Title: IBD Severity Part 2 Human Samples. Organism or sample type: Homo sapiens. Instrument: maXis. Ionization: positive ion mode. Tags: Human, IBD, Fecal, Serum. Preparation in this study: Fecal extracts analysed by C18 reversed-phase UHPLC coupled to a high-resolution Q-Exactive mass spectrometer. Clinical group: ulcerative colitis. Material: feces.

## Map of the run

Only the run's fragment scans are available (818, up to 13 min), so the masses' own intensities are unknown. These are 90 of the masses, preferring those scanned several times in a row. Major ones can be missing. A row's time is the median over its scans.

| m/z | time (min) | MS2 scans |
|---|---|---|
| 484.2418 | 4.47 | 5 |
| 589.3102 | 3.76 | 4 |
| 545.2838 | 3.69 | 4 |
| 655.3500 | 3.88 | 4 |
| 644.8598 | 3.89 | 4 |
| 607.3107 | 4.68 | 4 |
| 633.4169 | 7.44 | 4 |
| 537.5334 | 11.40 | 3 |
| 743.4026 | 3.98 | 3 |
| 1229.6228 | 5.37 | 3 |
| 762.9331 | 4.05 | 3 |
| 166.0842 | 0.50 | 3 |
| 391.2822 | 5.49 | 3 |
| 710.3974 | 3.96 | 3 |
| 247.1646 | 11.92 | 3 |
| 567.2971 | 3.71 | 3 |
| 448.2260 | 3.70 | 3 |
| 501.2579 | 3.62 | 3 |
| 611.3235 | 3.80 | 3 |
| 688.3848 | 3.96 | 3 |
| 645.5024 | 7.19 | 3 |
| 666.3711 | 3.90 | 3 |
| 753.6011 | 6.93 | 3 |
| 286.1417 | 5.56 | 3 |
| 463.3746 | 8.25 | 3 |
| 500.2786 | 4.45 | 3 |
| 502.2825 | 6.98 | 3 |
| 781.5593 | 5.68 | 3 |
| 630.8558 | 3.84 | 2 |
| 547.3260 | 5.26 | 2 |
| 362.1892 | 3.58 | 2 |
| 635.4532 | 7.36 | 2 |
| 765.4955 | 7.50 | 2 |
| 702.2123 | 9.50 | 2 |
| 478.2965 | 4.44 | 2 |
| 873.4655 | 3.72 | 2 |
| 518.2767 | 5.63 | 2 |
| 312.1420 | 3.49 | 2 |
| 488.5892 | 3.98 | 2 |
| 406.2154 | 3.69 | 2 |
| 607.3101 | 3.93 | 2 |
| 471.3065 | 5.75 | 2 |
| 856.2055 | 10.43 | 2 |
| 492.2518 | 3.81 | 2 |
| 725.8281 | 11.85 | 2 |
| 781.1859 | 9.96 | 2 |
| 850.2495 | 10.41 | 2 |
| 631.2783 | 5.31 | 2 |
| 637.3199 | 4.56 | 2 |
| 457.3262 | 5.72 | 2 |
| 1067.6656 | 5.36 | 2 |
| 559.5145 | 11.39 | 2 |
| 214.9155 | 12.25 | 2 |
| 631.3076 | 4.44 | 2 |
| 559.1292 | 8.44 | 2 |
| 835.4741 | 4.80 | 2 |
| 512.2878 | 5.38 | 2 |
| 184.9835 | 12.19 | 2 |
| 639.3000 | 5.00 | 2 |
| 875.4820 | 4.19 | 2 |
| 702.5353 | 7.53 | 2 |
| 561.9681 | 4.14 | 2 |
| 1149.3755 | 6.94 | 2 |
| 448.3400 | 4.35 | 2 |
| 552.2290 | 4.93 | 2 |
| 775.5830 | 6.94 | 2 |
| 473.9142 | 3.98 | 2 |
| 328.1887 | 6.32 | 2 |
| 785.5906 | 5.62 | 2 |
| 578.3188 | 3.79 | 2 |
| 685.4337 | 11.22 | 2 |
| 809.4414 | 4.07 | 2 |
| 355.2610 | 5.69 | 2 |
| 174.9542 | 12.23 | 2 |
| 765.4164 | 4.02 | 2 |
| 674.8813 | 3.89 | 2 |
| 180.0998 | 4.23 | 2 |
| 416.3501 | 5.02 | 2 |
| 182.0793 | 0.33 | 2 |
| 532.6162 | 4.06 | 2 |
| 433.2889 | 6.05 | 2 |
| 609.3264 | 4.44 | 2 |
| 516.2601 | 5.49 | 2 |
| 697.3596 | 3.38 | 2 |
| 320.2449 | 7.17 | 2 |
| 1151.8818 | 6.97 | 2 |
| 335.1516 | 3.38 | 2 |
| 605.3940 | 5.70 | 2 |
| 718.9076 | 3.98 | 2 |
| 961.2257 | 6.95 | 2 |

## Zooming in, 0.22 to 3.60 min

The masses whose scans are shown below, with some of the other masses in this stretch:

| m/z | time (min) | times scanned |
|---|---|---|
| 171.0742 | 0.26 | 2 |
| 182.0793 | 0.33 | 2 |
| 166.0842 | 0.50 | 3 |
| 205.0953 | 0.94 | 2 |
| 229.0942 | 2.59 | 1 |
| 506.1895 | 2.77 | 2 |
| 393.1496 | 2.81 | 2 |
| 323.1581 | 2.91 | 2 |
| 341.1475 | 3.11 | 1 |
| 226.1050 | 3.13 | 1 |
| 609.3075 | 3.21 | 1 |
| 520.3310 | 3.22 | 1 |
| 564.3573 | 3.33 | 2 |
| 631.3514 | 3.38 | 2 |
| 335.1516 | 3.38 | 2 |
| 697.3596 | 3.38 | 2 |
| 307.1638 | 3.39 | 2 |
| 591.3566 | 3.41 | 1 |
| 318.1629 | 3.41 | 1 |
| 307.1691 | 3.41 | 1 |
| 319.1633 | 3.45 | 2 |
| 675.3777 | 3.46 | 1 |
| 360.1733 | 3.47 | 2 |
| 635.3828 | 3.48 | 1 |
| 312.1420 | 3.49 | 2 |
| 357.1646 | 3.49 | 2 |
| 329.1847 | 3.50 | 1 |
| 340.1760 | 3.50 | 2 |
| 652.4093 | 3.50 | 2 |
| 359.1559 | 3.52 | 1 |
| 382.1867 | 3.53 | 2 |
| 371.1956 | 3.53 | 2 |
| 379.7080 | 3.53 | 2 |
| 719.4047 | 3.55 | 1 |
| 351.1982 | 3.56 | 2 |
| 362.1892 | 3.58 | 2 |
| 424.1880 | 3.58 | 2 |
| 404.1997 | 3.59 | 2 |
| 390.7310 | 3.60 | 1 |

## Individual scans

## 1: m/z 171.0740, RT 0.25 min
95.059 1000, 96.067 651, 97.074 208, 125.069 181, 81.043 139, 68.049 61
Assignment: [M+H]+ of C7H10N2O3; best candidate, uncertain: 1-methyl-5-imidazolelactic acid, Cn1cncc1CC(O)C(=O)O. (p = 0.63).
Fragment ions:
  68.049 = C4H6N+
  81.043 = C4H5N2+
  95.059 = C5H7N2+
  97.074 = C5H9N2+
  125.069 = C6H9N2O+
Structure candidates for C7H10N2O3 [M+H]+, most likely first:
  0.63 1-methyl-5-imidazolelactic acid, Cn1cncc1CC(O)C(=O)O
  0.07 2-hydroxy-3-(1-methylimidazol-4-yl)propanoic acid, Cn1cnc(CC(O)C(=O)O)c1
  0.30 not listed

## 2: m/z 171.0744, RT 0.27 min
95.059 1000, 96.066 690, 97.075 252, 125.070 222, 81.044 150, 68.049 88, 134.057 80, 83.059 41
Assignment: [M+H]+ of C7H10N2O3; best candidate, uncertain: 1-methyl-5-imidazolelactic acid, Cn1cncc1CC(O)C(=O)O. (p = 0.62). Class: Azoles.
Fragment ions:
  68.049 = C4H6N+
  81.044 = C4H5N2+
  83.059 = C4H7N2+
  95.059 = C5H7N2+
  97.075 = C5H9N2+
  125.070 = C6H9N2O+
Structure candidates for C7H10N2O3 [M+H]+, most likely first:
  0.62 1-methyl-5-imidazolelactic acid, Cn1cncc1CC(O)C(=O)O
  0.07 2-hydroxy-3-(1-methylimidazol-4-yl)propanoic acid, Cn1cnc(CC(O)C(=O)O)c1
  0.31 not listed

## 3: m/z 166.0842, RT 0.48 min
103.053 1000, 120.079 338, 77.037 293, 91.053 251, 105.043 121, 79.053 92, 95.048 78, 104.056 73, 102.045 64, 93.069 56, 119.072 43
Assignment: [M+H]+ of C9H11NO2; best candidate, uncertain: Phenylalanine, NC(Cc1ccccc1)C(=O)O. (p = 0.67).
Fragment ions:
  77.037 = C6H5+
  79.053 = C6H7+
  91.053 = C7H7+
  93.069 = C7H9+
  95.048 = C6H7O+
  103.053 = C8H7+
  120.079 = C8H10N+
Structure candidates for C9H11NO2 [M+H]+, most likely first:
  0.67 Phenylalanine, NC(Cc1ccccc1)C(=O)O
  0.33 not listed

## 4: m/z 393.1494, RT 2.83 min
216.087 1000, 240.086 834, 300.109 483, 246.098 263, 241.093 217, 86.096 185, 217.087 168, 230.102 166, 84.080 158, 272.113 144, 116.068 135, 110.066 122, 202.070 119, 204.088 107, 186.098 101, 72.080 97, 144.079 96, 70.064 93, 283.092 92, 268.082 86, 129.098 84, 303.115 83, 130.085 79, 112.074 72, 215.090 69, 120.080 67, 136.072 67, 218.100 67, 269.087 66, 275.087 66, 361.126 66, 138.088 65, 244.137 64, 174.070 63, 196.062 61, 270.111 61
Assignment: C16H21N6O6+; most likely C16H20N6O6 as [M+H]+. No structure assigned. A better scan would help confirm this. (p = 0.77).
Fragment ions:
  70.064 = C4H8N+
  72.080 = C4H10N+
  84.080 = C5H10N+
  86.096 = C5H12N+
  112.074 = C6H10NO+
  120.080 = C8H10N+
  130.085 = C6H12NO2+
  144.079 = C10H10N+
  186.098 = C6H12N5O2+
  204.088 = C11H12N2O2+•
  240.086 = C12H10N5O+
  246.098 = C13H14N2O3+•
  269.087 = C10H13N4O5+
  272.113 = C13H14N5O2+
  283.092 = C13H11N6O2+
Structure candidates for C16H20N6O6 [M+H]+, most likely first:
  0.39 COC(=O)NC(C(=O)OC)C(O)Cc1c(C)nc2n(C)c3nc[nH]c3c(=O)n12
  0.61 not listed

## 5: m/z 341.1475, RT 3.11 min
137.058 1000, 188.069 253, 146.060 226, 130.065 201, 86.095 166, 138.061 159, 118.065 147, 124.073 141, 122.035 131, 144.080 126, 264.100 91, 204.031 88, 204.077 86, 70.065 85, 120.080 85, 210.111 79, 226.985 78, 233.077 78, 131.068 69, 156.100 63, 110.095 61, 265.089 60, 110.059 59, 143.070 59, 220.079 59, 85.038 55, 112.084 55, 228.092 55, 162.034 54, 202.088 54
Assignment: Likely COc1cc(CNC(Cc2c[nH]c3ccccc23)C(=O)O)ccc1O (C19H20N2O4, [M+H]+). (p = 0.78).
Fragment ions:
  70.065 = C4H8N+
  85.038 = C3H5N2O+
  86.095 = C5H12N+
  110.059 = C6H8NO+
  110.095 = C7H12N+
  118.065 = C8H8N+ (piece *c1c[nH]c2ccccc12)
  120.080 = C8H10N+
  122.035 = C7H6O2+•
  130.065 = C9H8N+ indolylmethyl (quinolinium)
  137.058 = C8H9O2+ (piece *Cc1ccc(O)c(OC)c1)
  144.080 = C10H10N+
  146.060 = C9H8NO+
  156.100 = C8H14NO2+
  188.069 = C11H10NO2+ (piece *C(Cc1c[nH]c2ccccc12)C(=O)O)
  204.077 = C15H10N+
  210.111 = C11H16NO3+
  264.100 = C17H14NO2+
Structure candidates for C19H20N2O4 [M+H]+, most likely first:
  0.78 COc1cc(CNC(Cc2c[nH]c3ccccc23)C(=O)O)ccc1O
  0.22 not listed

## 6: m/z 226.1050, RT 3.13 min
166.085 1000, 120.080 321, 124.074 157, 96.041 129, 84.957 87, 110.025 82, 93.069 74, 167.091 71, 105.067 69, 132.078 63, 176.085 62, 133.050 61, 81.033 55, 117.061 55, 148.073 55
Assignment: Small ions: 120.080 C8H10N+, 93.069 C7H9+. Formula candidates: C11H16NO4+, score 0.25.

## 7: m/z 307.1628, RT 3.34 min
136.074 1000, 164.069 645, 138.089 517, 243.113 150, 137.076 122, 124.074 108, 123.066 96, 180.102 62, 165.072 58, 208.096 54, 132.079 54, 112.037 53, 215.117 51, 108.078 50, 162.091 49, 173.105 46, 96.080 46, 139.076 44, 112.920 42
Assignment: Tentative composition C16H23N2O4+. A better scan would help confirm this. (p = 0.88).
Fragment ions:
  96.080 = C6H10N+
  112.037 = C5H6NO2+
  124.074 = C7H10NO+
  132.079 = C9H10N+
  136.074 = C8H10NO+
  138.089 = C8H12NO+
  162.091 = C10H12NO+
  164.069 = C9H10NO2+
  173.105 = C11H13N2+
  208.096 = C11H14NO3+
  215.117 = C13H15N2O+

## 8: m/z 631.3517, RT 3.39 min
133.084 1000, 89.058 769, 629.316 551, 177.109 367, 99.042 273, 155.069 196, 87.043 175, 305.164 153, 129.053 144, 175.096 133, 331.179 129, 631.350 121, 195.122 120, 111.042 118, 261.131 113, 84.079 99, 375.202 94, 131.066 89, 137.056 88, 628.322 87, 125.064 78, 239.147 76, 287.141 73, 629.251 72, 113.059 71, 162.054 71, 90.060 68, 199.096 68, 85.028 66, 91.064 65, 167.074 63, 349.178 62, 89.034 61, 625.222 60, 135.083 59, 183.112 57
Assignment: C28H55O15+; most likely C28H54O15 as [M+H]+. No structure assigned. (p = 0.71).
Fragment ions:
  85.028 = C4H5O2+
  87.043 = C4H7O2+
  89.058 = C4H9O2+
  99.042 = C5H7O2+
  111.042 = C6H7O2+
  113.059 = C6H9O2+
  129.053 = C6H9O3+
  133.084 = C6H13O3+
  155.069 = C8H11O3+
  175.096 = C8H15O4+
  177.109 = C8H17O4+
  195.122 = C8H19O5+
  199.096 = C10H15O4+
  239.147 = C10H23O6+
  261.131 = C12H21O6+
  287.141 = C21H19O+
  631.350 = C28H55O15+ (precursor)
Structure candidates for C28H54O15 [M+H]+, most likely first:
  0.05 OCCOCCOCCOCCOCCOCCOC1COC2C(OCCOCCOCCOCCOCCO)COC12 (in silico)
  0.04 O=C(O)CCCCC(=O)OCCOCCOCCOCCOCCOCCOCCOCCOCCOCCOCCO
  0.03 O=C(CCCCC(=O)OCCOCCOCCOCCOCCOCCO)OCCOCCOCCOCCOCCO (in silico)
  0.88 not listed

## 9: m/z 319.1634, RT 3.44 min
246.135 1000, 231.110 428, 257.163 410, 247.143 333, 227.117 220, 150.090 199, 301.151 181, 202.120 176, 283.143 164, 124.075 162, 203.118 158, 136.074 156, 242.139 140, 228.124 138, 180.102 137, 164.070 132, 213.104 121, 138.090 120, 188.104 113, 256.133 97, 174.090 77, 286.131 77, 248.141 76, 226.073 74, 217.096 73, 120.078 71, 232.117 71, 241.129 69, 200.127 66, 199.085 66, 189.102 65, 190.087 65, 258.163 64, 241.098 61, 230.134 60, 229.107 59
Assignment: Tentative composition C17H23N2O4+. (p = 0.71).
Fragment ions:
  120.078 = C8H10N+
  124.075 = C7H10NO+
  136.074 = C8H10NO+
  138.090 = C8H12NO+
  150.090 = C9H12NO+
  174.090 = C11H12NO+
  188.104 = C12H14NO+
  189.102 = C11H13N2O+
  199.085 = C12H11N2O+
  200.127 = C10H18NO3+
  202.120 = C13H16NO+
  217.096 = C12H13N2O2+
  227.117 = C14H15N2O+
  228.124 = C14H16N2O+•
  231.110 = C13H15N2O2+
  241.129 = C15H17N2O+
  242.139 = C15H18N2O+•
  246.135 = C14H18N2O2+•
  247.143 = C14H19N2O2+
  257.163 = C16H21N2O+
  283.143 = C17H19N2O2+
  301.151 = C17H21N2O3+

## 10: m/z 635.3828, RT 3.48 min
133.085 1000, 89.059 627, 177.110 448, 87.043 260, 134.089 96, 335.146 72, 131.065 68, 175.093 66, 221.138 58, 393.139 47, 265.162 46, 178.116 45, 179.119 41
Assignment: Likely HO-PEG14-OH, OCCOCCOCCOCCOCCOCCOCCOCCOCCOCCOCCOCCOCCOCCO (C28H58O15, [M+H]+). (p = 0.79). Class: Organooxygen compounds.
Fragment ions:
  87.043 = C4H7O2+
  89.059 = C4H9O2+ (piece *CCOCCO)
  133.085 = C6H13O3+ (piece *CCOCCOCCO)
  177.110 = C8H17O4+ (piece *CCOCCOCCOCCO)
  265.162 = C12H25O6+ (piece *CCOCCOCCOCCOCCOCCO)
  335.146 = C18H23O6+
Structure candidates for C28H58O15 [M+H]+, most likely first:
  0.79 HO-PEG14-OH, OCCOCCOCCOCCOCCOCCOCCOCCOCCOCCOCCOCCOCCOCCO
  0.21 not listed

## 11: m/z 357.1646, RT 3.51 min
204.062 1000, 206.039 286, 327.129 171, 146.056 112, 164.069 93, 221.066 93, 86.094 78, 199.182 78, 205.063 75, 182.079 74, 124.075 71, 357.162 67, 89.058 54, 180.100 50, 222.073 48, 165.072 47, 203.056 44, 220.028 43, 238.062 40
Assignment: Small ions: 124.075 C7H10NO+, 89.058 C4H9O2+.

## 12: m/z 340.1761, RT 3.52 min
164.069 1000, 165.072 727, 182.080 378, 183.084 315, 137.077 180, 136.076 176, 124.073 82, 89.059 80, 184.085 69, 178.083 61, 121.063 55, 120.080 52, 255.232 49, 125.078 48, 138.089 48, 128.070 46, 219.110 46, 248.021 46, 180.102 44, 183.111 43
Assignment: Small ions: 136.076 C8H10NO+, 120.080 C8H10N+, 89.059 C4H9O2+. Formula candidates: C14H30NO6S+, score 0.12.

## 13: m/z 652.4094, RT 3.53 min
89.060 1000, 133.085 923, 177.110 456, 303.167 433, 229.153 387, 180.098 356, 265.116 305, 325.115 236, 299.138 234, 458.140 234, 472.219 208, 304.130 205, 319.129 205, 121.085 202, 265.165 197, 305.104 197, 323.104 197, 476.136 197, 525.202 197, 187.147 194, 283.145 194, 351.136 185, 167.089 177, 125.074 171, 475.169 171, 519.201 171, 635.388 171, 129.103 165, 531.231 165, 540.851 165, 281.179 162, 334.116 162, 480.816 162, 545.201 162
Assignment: Comes out with scan 10, and the two masses fit one molecule, C28H58O15, as [M+H]+ there and [M+NH4]+ here. The ion is then C28H62NO15+.
Fragment ions:
  89.060 = C4H9O2+
  121.085 = C5H13O3+
  133.085 = C6H13O3+
  167.089 = C6H15O5+
  177.110 = C8H17O4+
  187.147 = C14H19+
  265.165 = C15H23NO3+•
  283.145 = C22H19+
  304.130 = C20H18NO2+
  305.104 = C9H21O11+
  319.129 = C21H19O3+

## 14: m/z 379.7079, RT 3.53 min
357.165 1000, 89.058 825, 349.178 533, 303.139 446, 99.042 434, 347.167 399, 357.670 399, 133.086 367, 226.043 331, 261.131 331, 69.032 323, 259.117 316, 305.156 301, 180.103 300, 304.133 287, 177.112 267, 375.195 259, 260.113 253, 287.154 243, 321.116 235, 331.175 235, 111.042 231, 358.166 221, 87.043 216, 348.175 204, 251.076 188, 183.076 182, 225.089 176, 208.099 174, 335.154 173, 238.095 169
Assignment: Small ions: 89.058 C4H9O2+, 87.043 C4H7O2+.

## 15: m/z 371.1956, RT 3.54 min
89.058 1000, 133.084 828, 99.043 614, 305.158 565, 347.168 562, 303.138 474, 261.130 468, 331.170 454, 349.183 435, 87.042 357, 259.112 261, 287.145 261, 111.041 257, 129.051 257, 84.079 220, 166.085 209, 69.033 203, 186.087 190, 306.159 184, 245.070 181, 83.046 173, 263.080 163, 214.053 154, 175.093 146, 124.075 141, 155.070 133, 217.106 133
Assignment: Small ions: 124.075 C7H10NO+, 89.058 C4H9O2+, 87.042 C4H7O2+, 84.079 C5H10N+.

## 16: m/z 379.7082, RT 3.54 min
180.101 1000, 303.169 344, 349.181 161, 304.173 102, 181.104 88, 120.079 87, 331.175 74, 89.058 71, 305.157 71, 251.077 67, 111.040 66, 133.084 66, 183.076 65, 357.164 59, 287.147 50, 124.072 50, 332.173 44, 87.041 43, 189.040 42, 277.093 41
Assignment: Small ions: 120.079 C8H10N+, 89.058 C4H9O2+.

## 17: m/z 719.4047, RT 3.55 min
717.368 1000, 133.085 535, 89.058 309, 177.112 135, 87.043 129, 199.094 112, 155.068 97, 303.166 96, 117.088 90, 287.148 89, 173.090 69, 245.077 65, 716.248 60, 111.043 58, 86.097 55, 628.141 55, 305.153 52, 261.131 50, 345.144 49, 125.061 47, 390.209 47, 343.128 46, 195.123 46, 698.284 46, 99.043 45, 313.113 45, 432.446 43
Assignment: Small ions: 89.058 C4H9O2+, 87.043 C4H7O2+.

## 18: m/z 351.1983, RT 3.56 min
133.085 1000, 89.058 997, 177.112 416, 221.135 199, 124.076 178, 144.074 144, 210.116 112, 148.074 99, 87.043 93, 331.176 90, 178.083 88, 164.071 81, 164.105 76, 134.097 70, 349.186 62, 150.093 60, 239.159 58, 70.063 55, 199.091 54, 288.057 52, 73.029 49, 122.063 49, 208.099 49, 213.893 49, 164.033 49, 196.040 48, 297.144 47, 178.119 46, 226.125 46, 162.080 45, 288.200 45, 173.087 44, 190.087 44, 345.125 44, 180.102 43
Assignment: Small ions: 144.074 C5H10N3O2+, 89.058 C4H9O2+, 87.043 C4H7O2+, 70.063 C4H8N+.

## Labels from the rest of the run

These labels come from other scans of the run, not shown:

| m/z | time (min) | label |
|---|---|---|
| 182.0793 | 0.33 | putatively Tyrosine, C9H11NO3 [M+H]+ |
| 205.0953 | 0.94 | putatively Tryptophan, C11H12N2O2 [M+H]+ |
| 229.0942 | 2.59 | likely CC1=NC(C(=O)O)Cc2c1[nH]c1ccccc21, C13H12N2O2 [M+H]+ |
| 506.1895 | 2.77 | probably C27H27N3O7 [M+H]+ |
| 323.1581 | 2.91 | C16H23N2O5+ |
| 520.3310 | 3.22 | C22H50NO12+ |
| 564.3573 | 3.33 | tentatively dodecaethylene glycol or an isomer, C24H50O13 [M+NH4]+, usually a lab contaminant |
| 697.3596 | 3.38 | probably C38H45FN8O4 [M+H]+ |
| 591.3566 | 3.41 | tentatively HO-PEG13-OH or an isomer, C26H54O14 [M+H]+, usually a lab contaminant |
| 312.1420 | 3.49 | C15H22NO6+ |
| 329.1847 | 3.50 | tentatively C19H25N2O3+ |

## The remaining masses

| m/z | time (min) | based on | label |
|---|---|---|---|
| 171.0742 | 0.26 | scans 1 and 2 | tentatively 1-methyl-5-imidazolelactic acid, C7H10N2O3 [M+H]+ |
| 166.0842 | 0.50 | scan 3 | tentatively Phenylalanine, C9H11NO2 [M+H]+ |
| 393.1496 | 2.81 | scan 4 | probably C16H20N6O6 [M+H]+ |
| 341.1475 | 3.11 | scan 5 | likely COc1cc(CNC(Cc2c[nH]c3ccccc23)C(=O)O)ccc1O, C19H20N2O4 [M+H]+ |
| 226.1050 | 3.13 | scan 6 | unassigned |
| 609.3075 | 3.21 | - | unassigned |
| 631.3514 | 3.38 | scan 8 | probably C28H54O15 [M+H]+ |
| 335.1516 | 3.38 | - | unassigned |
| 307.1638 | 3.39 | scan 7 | tentatively C16H23N2O4+ |
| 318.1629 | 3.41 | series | likely an ethoxylated polymer, one of a series with steps of C2H4O |
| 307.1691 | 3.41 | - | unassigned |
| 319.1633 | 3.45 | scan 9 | tentatively C17H23N2O4+ |
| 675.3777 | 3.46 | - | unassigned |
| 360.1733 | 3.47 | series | likely an ethoxylated polymer, one of a series with steps of C2H4O |
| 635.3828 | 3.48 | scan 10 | likely HO-PEG14-OH, C28H58O15 [M+H]+, usually a lab contaminant |
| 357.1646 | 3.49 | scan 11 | unassigned |
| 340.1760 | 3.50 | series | likely an ethoxylated polymer, one of a series with steps of C2H4O |
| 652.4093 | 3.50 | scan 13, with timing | probably [M+NH4]+ of the molecule that gives 635.3828 (likely HO-PEG14-OH), usually a lab contaminant |
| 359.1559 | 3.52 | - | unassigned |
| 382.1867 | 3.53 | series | likely an ethoxylated polymer, one of a series with steps of C2H4O |
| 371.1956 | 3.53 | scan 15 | unassigned |
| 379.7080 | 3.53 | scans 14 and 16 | unassigned |
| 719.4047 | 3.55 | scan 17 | unassigned |
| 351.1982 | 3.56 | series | likely an ethoxylated polymer, one of a series with steps of C2H4O |
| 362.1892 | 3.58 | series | likely an ethoxylated polymer, one of a series with steps of C2H4O |
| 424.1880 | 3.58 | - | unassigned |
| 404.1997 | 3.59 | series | likely an ethoxylated polymer, one of a series with steps of C2H4O |
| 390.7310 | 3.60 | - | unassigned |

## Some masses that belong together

- At 3.48 min, 2 masses probably come from one molecule, likely HO-PEG14-OH (C28H58O15), usually a lab contaminant: 635.3828 [M+H]+ and 652.4093 [M+NH4]+.